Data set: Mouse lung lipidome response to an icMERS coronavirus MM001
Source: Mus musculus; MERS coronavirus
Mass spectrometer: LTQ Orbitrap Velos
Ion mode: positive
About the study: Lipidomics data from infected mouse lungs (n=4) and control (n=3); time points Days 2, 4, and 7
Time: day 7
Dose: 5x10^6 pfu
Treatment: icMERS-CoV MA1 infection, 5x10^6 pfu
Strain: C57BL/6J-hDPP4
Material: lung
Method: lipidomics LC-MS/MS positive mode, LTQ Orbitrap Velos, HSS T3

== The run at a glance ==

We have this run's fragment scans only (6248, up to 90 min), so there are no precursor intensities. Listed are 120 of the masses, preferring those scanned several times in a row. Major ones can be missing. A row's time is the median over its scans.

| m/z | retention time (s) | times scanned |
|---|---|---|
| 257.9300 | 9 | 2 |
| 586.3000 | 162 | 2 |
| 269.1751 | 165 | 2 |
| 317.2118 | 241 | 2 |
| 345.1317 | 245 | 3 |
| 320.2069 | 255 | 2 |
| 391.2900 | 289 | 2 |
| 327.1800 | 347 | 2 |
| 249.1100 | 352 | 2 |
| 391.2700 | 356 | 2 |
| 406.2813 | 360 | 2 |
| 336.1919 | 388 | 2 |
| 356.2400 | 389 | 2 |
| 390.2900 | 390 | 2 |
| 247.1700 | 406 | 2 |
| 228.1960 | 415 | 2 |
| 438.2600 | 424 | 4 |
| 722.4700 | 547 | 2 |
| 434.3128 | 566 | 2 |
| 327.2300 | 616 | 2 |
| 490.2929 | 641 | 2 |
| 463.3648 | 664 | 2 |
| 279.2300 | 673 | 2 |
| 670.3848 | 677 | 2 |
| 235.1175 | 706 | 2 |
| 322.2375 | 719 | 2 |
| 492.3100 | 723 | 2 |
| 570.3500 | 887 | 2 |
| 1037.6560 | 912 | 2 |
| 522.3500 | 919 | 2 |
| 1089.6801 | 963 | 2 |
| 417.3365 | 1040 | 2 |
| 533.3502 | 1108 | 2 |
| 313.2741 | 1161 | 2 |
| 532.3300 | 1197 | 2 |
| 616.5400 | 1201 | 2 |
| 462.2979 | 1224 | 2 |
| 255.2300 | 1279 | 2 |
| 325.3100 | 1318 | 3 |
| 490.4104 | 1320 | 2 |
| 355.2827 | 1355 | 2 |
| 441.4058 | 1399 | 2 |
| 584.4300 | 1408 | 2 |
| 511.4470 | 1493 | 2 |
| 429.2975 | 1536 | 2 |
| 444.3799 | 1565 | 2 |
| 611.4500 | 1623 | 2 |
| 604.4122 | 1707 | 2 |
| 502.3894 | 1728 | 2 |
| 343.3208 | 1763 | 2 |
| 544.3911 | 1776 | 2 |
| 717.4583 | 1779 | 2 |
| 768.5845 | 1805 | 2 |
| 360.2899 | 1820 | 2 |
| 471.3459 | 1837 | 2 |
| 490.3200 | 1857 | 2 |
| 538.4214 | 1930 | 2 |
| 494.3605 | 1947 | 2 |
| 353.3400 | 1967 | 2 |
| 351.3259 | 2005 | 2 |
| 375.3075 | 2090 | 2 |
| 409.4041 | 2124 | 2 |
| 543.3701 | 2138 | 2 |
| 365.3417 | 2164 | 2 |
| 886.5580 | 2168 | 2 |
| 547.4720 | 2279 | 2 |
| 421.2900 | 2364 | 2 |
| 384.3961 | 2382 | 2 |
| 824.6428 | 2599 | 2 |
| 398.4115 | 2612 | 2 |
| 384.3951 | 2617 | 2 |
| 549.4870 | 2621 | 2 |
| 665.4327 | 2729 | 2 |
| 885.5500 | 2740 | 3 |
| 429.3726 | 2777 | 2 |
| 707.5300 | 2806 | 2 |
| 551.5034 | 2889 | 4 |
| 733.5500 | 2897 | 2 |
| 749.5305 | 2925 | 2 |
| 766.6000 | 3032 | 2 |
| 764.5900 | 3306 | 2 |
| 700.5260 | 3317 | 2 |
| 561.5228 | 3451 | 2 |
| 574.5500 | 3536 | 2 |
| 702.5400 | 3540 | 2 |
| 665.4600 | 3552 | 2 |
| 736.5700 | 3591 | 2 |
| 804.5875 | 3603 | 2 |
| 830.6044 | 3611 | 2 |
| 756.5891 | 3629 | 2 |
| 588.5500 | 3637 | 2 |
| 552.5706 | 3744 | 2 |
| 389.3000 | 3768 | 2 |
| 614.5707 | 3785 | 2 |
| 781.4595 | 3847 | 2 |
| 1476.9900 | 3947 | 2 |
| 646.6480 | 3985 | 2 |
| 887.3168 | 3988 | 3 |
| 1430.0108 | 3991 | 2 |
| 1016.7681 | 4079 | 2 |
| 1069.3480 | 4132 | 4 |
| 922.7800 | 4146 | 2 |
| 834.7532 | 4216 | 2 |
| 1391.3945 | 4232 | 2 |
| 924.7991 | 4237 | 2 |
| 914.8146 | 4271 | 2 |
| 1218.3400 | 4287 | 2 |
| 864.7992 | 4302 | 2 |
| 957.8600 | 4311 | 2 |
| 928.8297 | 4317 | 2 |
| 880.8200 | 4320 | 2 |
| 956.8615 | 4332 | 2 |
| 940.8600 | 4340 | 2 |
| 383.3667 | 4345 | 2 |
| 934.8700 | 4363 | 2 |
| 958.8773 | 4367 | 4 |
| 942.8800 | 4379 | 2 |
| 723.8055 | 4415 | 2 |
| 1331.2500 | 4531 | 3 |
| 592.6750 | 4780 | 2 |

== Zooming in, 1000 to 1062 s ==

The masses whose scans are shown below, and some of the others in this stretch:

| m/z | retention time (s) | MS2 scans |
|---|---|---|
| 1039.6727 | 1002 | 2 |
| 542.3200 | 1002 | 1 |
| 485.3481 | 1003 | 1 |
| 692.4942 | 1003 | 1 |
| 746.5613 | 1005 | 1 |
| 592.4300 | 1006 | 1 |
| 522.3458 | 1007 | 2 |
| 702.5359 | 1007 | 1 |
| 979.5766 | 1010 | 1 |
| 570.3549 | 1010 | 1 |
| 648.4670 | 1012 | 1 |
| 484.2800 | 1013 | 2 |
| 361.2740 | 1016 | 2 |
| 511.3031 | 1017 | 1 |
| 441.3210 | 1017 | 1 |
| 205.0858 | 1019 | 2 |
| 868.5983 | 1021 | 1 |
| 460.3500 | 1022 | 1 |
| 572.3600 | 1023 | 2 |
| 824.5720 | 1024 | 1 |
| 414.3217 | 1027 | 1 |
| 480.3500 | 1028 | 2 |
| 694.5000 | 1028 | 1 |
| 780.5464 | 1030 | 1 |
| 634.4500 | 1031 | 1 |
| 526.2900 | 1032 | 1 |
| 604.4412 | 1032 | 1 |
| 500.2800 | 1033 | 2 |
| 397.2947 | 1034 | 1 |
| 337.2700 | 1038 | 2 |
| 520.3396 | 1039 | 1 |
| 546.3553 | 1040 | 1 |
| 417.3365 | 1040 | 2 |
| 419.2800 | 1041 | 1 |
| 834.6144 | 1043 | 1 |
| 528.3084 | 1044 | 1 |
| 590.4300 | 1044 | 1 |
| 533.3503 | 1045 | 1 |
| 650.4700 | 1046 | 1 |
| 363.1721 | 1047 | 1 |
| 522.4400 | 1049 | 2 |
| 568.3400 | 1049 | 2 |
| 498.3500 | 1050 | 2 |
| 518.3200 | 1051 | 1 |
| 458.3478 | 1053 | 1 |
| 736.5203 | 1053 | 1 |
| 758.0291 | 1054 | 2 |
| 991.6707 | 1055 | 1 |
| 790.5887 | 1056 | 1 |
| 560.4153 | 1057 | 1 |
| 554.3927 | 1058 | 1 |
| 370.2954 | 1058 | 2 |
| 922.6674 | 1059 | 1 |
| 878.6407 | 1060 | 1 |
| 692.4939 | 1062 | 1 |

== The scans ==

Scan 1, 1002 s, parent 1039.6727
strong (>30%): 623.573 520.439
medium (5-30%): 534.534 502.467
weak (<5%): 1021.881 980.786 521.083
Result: Best ion formula, uncertain: C52H101N2O14P2+. This scan alone may not settle the call. Much of the strong signal is not assigned to this ion.

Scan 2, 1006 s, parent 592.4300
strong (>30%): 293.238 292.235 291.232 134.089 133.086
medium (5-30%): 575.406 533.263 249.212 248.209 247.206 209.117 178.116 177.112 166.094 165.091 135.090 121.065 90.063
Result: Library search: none. No formula scored well. Mass differences fit NH3 to 575.406.

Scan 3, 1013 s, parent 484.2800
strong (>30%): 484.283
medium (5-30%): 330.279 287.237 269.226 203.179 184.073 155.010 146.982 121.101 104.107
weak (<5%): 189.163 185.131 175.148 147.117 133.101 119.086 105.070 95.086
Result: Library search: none. No formula scored well. Small ions: 147.117 C11H15+, 133.101 C10H13+, 121.101 C9H13+, 119.086 C9H11+, 105.070 C8H9+, 104.107 C5H14NO+, 95.086 C7H11+.

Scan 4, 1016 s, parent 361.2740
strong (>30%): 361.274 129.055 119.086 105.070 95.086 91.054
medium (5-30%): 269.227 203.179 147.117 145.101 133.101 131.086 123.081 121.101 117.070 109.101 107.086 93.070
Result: Composition C23H37O3+; not identified further.
Fragment ions:
  91.054 C7H7+
  93.070 C7H9+
  95.086 C7H11+
  105.070 C8H9+
  107.086 C8H11+
  109.101 C8H13+
  117.070 C9H9+
  119.086 C9H11+
  121.101 C9H13+
  123.081 C8H11O+
  129.055 C6H9O3+
  131.086 C10H11+
  133.101 C10H13+
  145.101 C11H13+
  147.117 C11H15+
  203.179 C15H23+ (loss of C8H14O3)
  269.227 C20H29+ (loss of C3H8O3)
  361.274 C23H37O3+ (precursor)

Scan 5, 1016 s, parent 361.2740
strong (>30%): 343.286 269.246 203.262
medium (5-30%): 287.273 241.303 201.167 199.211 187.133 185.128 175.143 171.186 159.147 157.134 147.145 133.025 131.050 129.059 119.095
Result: Best ion formula, uncertain: C23H37O3+. Much of the strong signal is not assigned to this ion.

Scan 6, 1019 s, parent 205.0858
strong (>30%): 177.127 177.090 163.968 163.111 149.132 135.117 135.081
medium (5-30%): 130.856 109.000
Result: Best ion formula, uncertain: C12H13O3+. This scan alone may not settle the call.

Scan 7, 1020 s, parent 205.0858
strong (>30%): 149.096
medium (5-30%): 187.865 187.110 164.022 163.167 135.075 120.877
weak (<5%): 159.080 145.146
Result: Best ion formula, uncertain: C12H13O3+.
Fragment ions:
  149.096 C10H13O+ (loss of C2O2)
Structure candidates for C12H12O3 [M+H]+, most likely first:
  O=Cc1oc2c(c1C1CC1)C(=O)CCC2, p=17%
  4-ethyl-7-methoxycoumarin, CCc1cc(=O)oc2cc(OC)ccc12, p=11%
  8-oxatetracyclo[4.3.3.12,5.01,6]tridec-3-ene-7,9-dione, O=C1OC(=O)C23CCCC12C1C=CC3C1, p=4%
  none of these, p=68%

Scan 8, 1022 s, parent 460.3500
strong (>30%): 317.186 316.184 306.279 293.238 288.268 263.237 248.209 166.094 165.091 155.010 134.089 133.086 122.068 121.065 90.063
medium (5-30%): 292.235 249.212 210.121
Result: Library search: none. No formula scored well.

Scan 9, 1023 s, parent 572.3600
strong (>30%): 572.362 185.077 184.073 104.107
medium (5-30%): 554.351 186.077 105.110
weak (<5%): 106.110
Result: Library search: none. No formula scored well. Mass differences fit H2O to 554.351. Small ions: 104.107 C5H14NO+.

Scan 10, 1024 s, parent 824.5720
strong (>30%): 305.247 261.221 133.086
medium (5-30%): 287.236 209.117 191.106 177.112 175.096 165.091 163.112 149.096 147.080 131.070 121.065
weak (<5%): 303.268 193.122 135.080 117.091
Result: Best ion formula, uncertain: C42H82NO14+.
Fragment ions:
  117.091 C6H13O2+
  121.065 C8H9O+
  131.070 C6H11O3+
  133.086 C6H13O3+
  135.080 C9H11O+
  147.080 C10H11O+
  149.096 C10H13O+
  163.112 C11H15O+
  165.091 C10H13O2+
  175.096 C8H15O4+
  177.112 C8H17O4+
  191.106 C12H15O2+
  193.122 C12H17O2+
  209.117 C12H17O3+
  261.221 C18H29O+
  287.236 C20H31O+
  305.247 C20H33O2+
Structure candidates for C42H78O14 [M+NH4]+, most likely first:
  CCCCCCCCCCc1ccc(OCCOCCOCCOCCOCCOCCOCCOCCOCCOCCOCCOCCOCCO)cc1 (in silico), p=19%
  none of these, p=81%

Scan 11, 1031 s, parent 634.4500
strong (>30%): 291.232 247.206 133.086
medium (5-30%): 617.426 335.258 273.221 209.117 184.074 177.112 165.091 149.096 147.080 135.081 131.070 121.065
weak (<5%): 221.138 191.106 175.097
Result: Nonoxynol-9, CCCCCCCCCc1ccc(OCCOCCOCCOCCOCCOCCOCCOCCOCCO)cc1 or a close isomer (C33H60O10, [M+NH4]+). Likely class: Phenol ethers.
Fragment ions:
  121.065 C8H9O+
  131.070 C6H11O3+
  133.086 C6H13O3+
  135.081 C9H11O+
  147.080 C10H11O+
  149.096 C10H13O+
  165.091 C10H13O2+
  175.097 C8H15O4+
  177.112 C8H17O4+
  191.106 C12H15O2+
  209.117 C12H17O3+
  221.138 C10H21O5+
  247.206 C17H27O+
  273.221 C19H29O+
  291.232 C19H31O2+
  335.258 C21H35O3+
  617.426 C33H61O10+ (loss of NH3)
Structure candidates for C33H60O10 [M+NH4]+, most likely first:
  Nonoxynol-9, CCCCCCCCCc1ccc(OCCOCCOCCOCCOCCOCCOCCOCCOCCO)cc1, p=26%
  CCC(C)CCC(CC)c1ccc(OCCOCCOCCOCCOCCOCCOCCOCCOCCO)cc1, p=7%
  CCC(C)CC(C)(CC)c1ccc(OCCOCCOCCOCCOCCOCCOCCOCCOCCO)cc1, p=6%
  CCCCCCC(C)(C)c1ccc(OCCOCCOCCOCCOCCOCCOCCOCCOCCO)cc1, p=5%
  none of these, p=56%

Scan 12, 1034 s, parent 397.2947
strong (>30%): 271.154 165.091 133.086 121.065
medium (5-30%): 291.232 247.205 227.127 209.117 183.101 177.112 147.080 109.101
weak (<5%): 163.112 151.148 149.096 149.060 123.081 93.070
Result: [M+H]+ of C23H40O5; a weak lead is nonoxynol 4, CCCCCCCCCc1ccc(OCCOCCOCCOCCO)cc1 or something close to it.
Fragment ions:
  93.070 C7H9+
  109.101 C8H13+
  121.065 C8H9O+
  147.080 C10H11O+
  165.091 C10H13O2+
  183.101 C10H15O3+
  209.117 C12H17O3+ (loss of C11H24O2)
  227.127 C12H19O4+ (loss of C11H22O)
  247.205 C17H27O+ (loss of C6H14O4)
  271.154 C14H23O5+ (loss of C9H18)
  291.232 C19H31O2+ (loss of C4H10O3)
Structure candidates for C23H40O5 [M+H]+, most likely first:
  nonoxynol 4, CCCCCCCCCc1ccc(OCCOCCOCCOCCO)cc1, p=8%
  CCCCCCC(C)(C)c1ccc(OCCOCCOCCOCCO)cc1, p=6%
  none of these, p=86%

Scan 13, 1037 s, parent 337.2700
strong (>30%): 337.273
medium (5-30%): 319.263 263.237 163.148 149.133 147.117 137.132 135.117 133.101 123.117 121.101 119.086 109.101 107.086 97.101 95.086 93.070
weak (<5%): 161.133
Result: Probably MG 18:2, C21H38O4, as [M+H-H2O]+.
Fragment ions:
  93.070 C7H9+
  95.086 C7H11+
  97.101 C7H13+
  107.086 C8H11+
  109.101 C8H13+
  119.086 C9H11+
  121.101 C9H13+
  123.117 C9H15+
  133.101 C10H13+
  135.117 C10H15+
  137.132 C10H17+
  147.117 C11H15+ (loss of C10H22O3)
  149.133 C11H17+ (loss of C10H20O3)
  161.133 C12H17+ (loss of C9H20O3)
  163.148 C12H19+ (loss of C9H18O3)
  263.237 C18H31O+ (loss of C3H6O2)
  319.263 C21H35O2+ (loss of H2O)
  337.273 C21H37O3+ (precursor)

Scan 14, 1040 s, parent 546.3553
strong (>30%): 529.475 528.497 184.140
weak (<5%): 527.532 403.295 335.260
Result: Best ion formula, uncertain: C28H53NO7P+. This scan alone may not settle the call. Much of the strong signal is not assigned to this ion.

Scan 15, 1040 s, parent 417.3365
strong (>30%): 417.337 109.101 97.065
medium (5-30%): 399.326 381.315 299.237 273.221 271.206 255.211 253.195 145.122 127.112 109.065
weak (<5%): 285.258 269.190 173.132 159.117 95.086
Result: Composition C27H45O3+; not identified further. Likely class: Steroids and steroid derivatives.
Fragment ions:
  95.086 C7H11+
  97.065 C6H9O+
  109.065 C7H9O+
  109.101 C8H13+
  127.112 C8H15O+
  145.122 C8H17O2+
  159.117 C12H15+
  173.132 C13H17+
  255.211 C19H27+ (loss of C8H18O3)
  271.206 C19H27O+ (loss of C8H18O2)
  273.221 C19H29O+ (loss of C8H16O2)
  285.258 C21H33+ (loss of C6H12O3)
  299.237 C21H31O+ (loss of C6H14O2)
  381.315 C27H41O+ (loss of 2 H2O)
  399.326 C27H43O2+ (loss of H2O)
  417.337 C27H45O3+ (precursor)

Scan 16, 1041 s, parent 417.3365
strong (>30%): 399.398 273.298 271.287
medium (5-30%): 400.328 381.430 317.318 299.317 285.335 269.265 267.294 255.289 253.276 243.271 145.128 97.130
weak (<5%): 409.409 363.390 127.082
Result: Composition C27H45O3+; not identified further. This scan alone may not settle the call. Much of the strong signal is not assigned to this ion.

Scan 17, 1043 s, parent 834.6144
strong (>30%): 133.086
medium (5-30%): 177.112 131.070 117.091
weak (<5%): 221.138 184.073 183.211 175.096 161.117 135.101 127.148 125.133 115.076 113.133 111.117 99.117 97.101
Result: Ion C41H88NO15+, likely [M+NH4]+ of C41H84O15; structure open.
Fragment ions:
  117.091 C6H13O2+
  131.070 C6H11O3+
  133.086 C6H13O3+
  175.096 C8H15O4+
  177.112 C8H17O4+

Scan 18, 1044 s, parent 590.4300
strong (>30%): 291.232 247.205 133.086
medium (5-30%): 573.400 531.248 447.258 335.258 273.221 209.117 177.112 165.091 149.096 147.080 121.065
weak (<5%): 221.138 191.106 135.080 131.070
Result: [M+NH4]+ of C31H56O9; a weak lead is CCCCCCCCCc1ccc(OCCOCCOCCOCCOCCOCCOCCOCCO)cc1 or something close to it. Likely class: Phenol ethers.
Fragment ions:
  121.065 C8H9O+
  131.070 C6H11O3+
  135.080 C9H11O+
  147.080 C10H11O+
  149.096 C10H13O+
  165.091 C10H13O2+
  191.106 C12H15O2+
  209.117 C12H17O3+
  247.205 C17H27O+
  273.221 C19H29O+
  291.232 C19H31O2+
  447.258 C22H39O9+ (loss of C9H21N)
  573.400 C31H57O9+ (loss of NH3)
Structure candidates for C31H56O9 [M+NH4]+, most likely first:
  CCCCCCCCCc1ccc(OCCOCCOCCOCCOCCOCCOCCOCCO)cc1, p=23%
  CCCCCCC(C)(C)c1ccc(OCCOCCOCCOCCOCCOCCOCCOCCO)cc1, p=8%
  CCCCC(CCCC)c1ccc(OCCOCCOCCOCCOCCOCCOCCOCCO)cc1, p=4%
  CCC(C)CCC(CC)c1ccc(OCCOCCOCCOCCOCCOCCOCCOCCO)cc1, p=4%
  none of these, p=61%

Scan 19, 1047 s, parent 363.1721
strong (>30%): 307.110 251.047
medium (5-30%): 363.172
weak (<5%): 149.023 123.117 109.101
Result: Best ion formula, uncertain: C20H28O4P+.
Fragment ions:
  251.047 C12H12O4P+ (loss of C8H16)
  307.110 C16H20O4P+ (loss of C4H8)
  363.172 C20H28O4P+ (precursor)
Structure candidates for C20H27O4P [M+H]+, most likely first:
  bis(4-tert-butylphenyl) hydrogen phosphate, CC(C)(C)c1ccc(OP(=O)(O)Oc2ccc(C(C)(C)C)cc2)cc1, p=23%
  bis(2-tert-butylphenyl) hydrogen phosphate, CC(C)(C)c1ccccc1OP(=O)(O)Oc1ccccc1C(C)(C)C, p=8%
  none of these, p=69%

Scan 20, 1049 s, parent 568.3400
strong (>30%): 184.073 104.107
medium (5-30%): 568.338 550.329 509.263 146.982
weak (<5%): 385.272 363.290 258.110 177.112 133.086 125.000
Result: Probably LPC 22:6, C30H50NO7P, as [M+H]+.
Fragment ions:
  104.107 C5H14NO+
  184.073 C5H15NO4P+
  509.263 C27H42O7P+ (loss of C3H9N)
  550.329 C30H49NO6P+ (loss of H2O)
  568.338 C30H51NO7P+ (precursor)

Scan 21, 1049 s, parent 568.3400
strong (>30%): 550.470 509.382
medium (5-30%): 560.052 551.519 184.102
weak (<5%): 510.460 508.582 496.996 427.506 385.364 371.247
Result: Composition C30H51NO7P+; not identified further. This scan alone may not settle the call. Much of the strong signal is not assigned to this ion.

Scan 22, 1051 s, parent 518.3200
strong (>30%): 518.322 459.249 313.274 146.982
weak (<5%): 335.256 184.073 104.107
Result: Ion C24H50NNaO7P+, likely [M+Na]+ of C24H50NO7P; structure open.
Fragment ions:
  146.982 C2H5NaO4P+
  313.274 C19H37O3+
  459.249 C21H41NaO7P+ (loss of C3H9N)
  518.322 C24H50NNaO7P+ (precursor)

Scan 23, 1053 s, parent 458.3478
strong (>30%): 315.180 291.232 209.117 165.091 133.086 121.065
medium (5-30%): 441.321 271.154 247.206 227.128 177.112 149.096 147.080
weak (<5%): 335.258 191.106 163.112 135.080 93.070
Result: [M+NH4]+ of C25H44O6; a weak lead is CCCCCCC(C)(C)c1ccc(OCCOCCOCCOCCOCCO)cc1 or something close to it. Likely class: Benzene and substituted derivatives.
Fragment ions:
  121.065 C8H9O+
  147.080 C10H11O+
  149.096 C10H13O+
  165.091 C10H13O2+
  209.117 C12H17O3+
  227.128 C12H19O4+
  247.206 C17H27O+
  271.154 C14H23O5+ (loss of C11H25NO)
  315.180 C16H27O6+ (loss of C9H21N)
  441.321 C25H45O6+ (loss of NH3)
Structure candidates for C25H44O6 [M+NH4]+, most likely first:
  CCCCCCC(C)(C)c1ccc(OCCOCCOCCOCCOCCO)cc1, p=26%
  CCCCCCCCCc1ccc(OCCOCCOCCOCCOCCO)cc1, p=11%
  CCCCCC(C)(CC)c1ccc(OCCOCCOCCOCCOCCO)cc1, p=4%
  CCC(C)CCC(CC)c1ccc(OCCOCCOCCOCCOCCO)cc1, p=4%
  none of these, p=55%

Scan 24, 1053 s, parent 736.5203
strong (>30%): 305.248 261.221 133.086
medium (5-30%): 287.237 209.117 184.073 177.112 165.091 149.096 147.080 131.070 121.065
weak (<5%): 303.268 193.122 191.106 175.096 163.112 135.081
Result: Ion C38H74NO12+, likely [M+NH4]+ of C38H70O12; structure open.
Fragment ions:
  121.065 C8H9O+
  131.070 C6H11O3+
  133.086 C6H13O3+
  147.080 C10H11O+
  149.096 C10H13O+
  163.112 C11H15O+
  165.091 C10H13O2+
  175.096 C8H15O4+
  177.112 C8H17O4+
  191.106 C12H15O2+
  193.122 C12H17O2+
  209.117 C12H17O3+
  261.221 C18H29O+
  287.237 C20H31O+
  305.248 C20H33O2+
Structure candidates for C38H70O12 [M+NH4]+, most likely first:
  CCCCCCCCCCc1ccc(OCCOCCOCCOCCOCCOCCOCCOCCOCCOCCOCCO)cc1 (in silico), p=21%
  none of these, p=79%

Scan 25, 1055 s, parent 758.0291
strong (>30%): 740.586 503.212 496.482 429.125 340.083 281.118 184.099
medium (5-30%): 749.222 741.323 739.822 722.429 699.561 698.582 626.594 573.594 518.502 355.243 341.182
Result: Likely siloxane background ion. This scan alone may not settle the call.

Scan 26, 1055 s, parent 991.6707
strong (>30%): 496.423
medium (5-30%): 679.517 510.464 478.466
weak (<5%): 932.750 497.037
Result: Best ion formula, uncertain: C48H101N2O14P2+.
Fragment ions:
  679.517 C37H77O6P2+

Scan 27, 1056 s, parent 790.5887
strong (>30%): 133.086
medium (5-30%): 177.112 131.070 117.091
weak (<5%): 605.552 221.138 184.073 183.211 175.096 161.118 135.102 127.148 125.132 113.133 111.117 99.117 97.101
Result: Ion C39H84NO14+, likely [M+NH4]+ of C39H80O14; structure open. Likely class: Organooxygen compounds.
Fragment ions:
  117.091 C6H13O2+
  131.070 C6H11O3+
  133.086 C6H13O3+
  177.112 C8H17O4+
Structure candidates for C39H80O14 [M+NH4]+, most likely first:
  CCCCCCCCCCCCCOCCOCCOCCOCCOCCOCCOCCOCCOCCOCCOCCOCCOCCO, p=15%
  CC(C)CCCCCCCCCCOCCOCCOCCOCCOCCOCCOCCOCCOCCOCCOCCOCCOCCO, p=11%
  none of these, p=74%

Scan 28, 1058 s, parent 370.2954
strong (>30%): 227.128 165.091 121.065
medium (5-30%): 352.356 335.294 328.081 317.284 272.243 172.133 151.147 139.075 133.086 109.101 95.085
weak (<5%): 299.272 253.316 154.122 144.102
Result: Ion C21H40NO4+, likely [M+NH4]+ of C21H36O4; structure open.
Fragment ions:
  95.085 C7H11+
  109.101 C8H13+
  121.065 C8H9O+
  139.075 C8H11O2+
  165.091 C10H13O2+
  172.133 C9H18NO2+ (loss of C12H22O2)
  227.128 C12H19O4+ (loss of C9H21N)

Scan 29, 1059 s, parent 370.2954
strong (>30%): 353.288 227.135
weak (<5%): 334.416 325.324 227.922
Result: Composition C21H40NO4+; not identified further. This scan alone may not settle the call. Much of the strong signal is not assigned to this ion.

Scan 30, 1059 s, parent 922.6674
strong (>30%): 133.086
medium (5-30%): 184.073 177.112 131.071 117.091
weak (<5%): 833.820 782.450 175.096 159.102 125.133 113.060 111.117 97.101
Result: Best ion formula, uncertain: C45H96NO17+.
Fragment ions:
  117.091 C6H13O2+
  131.071 C6H11O3+
  133.086 C6H13O3+
  177.112 C8H17O4+
Structure candidates for C45H92O17 [M+NH4]+, most likely first:
  CCCCCCCCCCCCCOCCOCCOCCOCCOCCOCCOCCOCCOCCOCCOCCOCCOCCOCCOCCOCCO, p=25%
  CC(C)CCCCCCCCCCOCCOCCOCCOCCOCCOCCOCCOCCOCCOCCOCCOCCOCCOCCOCCOCCO, p=6%
  none of these, p=69%

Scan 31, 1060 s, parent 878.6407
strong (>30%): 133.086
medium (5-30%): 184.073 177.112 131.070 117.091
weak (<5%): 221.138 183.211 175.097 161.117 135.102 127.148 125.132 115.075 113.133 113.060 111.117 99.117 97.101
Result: [M+NH4]+ of C43H88O16; a weak lead is CCCCCCCCCCCCCOCCOCCOCCOCCOCCOCCOCCOCCOCCOCCOCCOCCOCCOCCOCCO or something close to it. Likely class: Organooxygen compounds.
Fragment ions:
  117.091 C6H13O2+
  131.070 C6H11O3+
  133.086 C6H13O3+
  175.097 C8H15O4+
  177.112 C8H17O4+
Structure candidates for C43H88O16 [M+NH4]+, most likely first:
  CCCCCCCCCCCCCOCCOCCOCCOCCOCCOCCOCCOCCOCCOCCOCCOCCOCCOCCOCCO, p=12%
  CC(C)CCCCCCCCCCOCCOCCOCCOCCOCCOCCOCCOCCOCCOCCOCCOCCOCCOCCOCCO, p=12%
  none of these, p=76%

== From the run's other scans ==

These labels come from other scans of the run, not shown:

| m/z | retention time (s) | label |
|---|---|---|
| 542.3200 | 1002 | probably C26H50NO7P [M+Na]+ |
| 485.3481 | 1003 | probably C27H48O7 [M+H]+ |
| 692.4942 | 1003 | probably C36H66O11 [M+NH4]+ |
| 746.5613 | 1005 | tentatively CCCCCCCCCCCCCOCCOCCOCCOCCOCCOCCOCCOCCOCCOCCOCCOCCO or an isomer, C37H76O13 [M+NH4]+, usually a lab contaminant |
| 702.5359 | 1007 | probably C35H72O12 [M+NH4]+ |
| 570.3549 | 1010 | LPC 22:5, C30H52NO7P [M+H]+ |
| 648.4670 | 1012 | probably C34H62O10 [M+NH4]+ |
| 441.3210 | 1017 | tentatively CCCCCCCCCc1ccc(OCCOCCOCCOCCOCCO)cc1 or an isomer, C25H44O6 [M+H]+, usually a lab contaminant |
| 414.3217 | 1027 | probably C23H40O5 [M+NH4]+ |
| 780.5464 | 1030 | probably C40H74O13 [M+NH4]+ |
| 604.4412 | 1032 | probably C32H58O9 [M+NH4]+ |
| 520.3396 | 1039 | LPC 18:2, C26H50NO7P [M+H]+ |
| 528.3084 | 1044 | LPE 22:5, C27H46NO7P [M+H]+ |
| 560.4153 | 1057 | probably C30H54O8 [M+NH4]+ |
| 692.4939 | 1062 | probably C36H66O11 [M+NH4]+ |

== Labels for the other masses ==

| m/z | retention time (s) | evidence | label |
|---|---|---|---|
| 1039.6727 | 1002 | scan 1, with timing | probably [2M+H]+ of the molecule that gives 542.3200 (C26H50NO7P) |
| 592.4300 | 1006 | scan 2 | unknown |
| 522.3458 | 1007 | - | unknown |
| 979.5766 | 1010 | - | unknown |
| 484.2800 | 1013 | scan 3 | unknown |
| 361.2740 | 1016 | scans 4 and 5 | C23H37O3+ |
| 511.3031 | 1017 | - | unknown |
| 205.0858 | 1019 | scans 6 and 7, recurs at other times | tentatively C12H13O3+ (perhaps background, or a peak's tail) |
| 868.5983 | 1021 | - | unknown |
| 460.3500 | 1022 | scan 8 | unknown |
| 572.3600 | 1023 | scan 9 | unknown |
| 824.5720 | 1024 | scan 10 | tentatively C42H82NO14+ |
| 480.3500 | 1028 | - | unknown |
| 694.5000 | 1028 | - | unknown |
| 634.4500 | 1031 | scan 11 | Nonoxynol-9 or an isomer, C33H60O10 [M+NH4]+, usually a lab contaminant |
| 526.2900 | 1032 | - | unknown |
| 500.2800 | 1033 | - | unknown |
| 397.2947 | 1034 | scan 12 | tentatively nonoxynol 4 or an isomer, C23H40O5 [M+H]+, usually a lab contaminant |
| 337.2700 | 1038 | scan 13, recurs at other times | likely MG 18:2, C21H38O4 [M+H-H2O]+ (perhaps background, or a peak's tail) |
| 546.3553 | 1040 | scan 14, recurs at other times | tentatively C28H53NO7P+ (the spectrum may be mixed) (perhaps background, or a peak's tail) |
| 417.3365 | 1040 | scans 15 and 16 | C27H45O3+ |
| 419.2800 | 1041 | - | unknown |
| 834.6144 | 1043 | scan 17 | probably C41H84O15 [M+NH4]+ |
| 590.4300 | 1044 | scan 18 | tentatively CCCCCCCCCc1ccc(OCCOCCOCCOCCOCCOCCOCCOCCO)cc1 or an isomer, C31H56O9 [M+NH4]+, usually a lab contaminant |
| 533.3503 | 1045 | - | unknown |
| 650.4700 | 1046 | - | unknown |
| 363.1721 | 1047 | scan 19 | tentatively C20H28O4P+ |
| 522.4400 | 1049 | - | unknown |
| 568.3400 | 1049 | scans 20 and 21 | likely LPC 22:6, C30H50NO7P [M+H]+ |
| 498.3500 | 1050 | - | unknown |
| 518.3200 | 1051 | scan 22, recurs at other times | probably C24H50NO7P [M+Na]+ (perhaps background, or a peak's tail) |
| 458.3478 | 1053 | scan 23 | tentatively CCCCCCC(C)(C)c1ccc(OCCOCCOCCOCCOCCO)cc1 or an isomer, C25H44O6 [M+NH4]+, usually a lab contaminant |
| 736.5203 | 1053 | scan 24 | probably C38H70O12 [M+NH4]+ |
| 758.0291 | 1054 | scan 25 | probably a siloxane background ion |
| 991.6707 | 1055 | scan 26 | tentatively C48H101N2O14P2+ |
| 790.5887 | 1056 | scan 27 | probably C39H80O14 [M+NH4]+ |
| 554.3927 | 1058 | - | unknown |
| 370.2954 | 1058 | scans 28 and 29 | probably C21H36O4 [M+NH4]+ |
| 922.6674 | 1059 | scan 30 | tentatively C45H96NO17+ |
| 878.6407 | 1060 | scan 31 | tentatively CCCCCCCCCCCCCOCCOCCOCCOCCOCCOCCOCCOCCOCCOCCOCCOCCOCCOCCOCCO or an isomer, C43H88O16 [M+NH4]+, usually a lab contaminant |

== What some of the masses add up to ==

- At 1002 s, 2 masses probably come from one molecule, C26H50NO7P: 542.3200 [M+Na]+ and 1039.6727 [2M+H]+.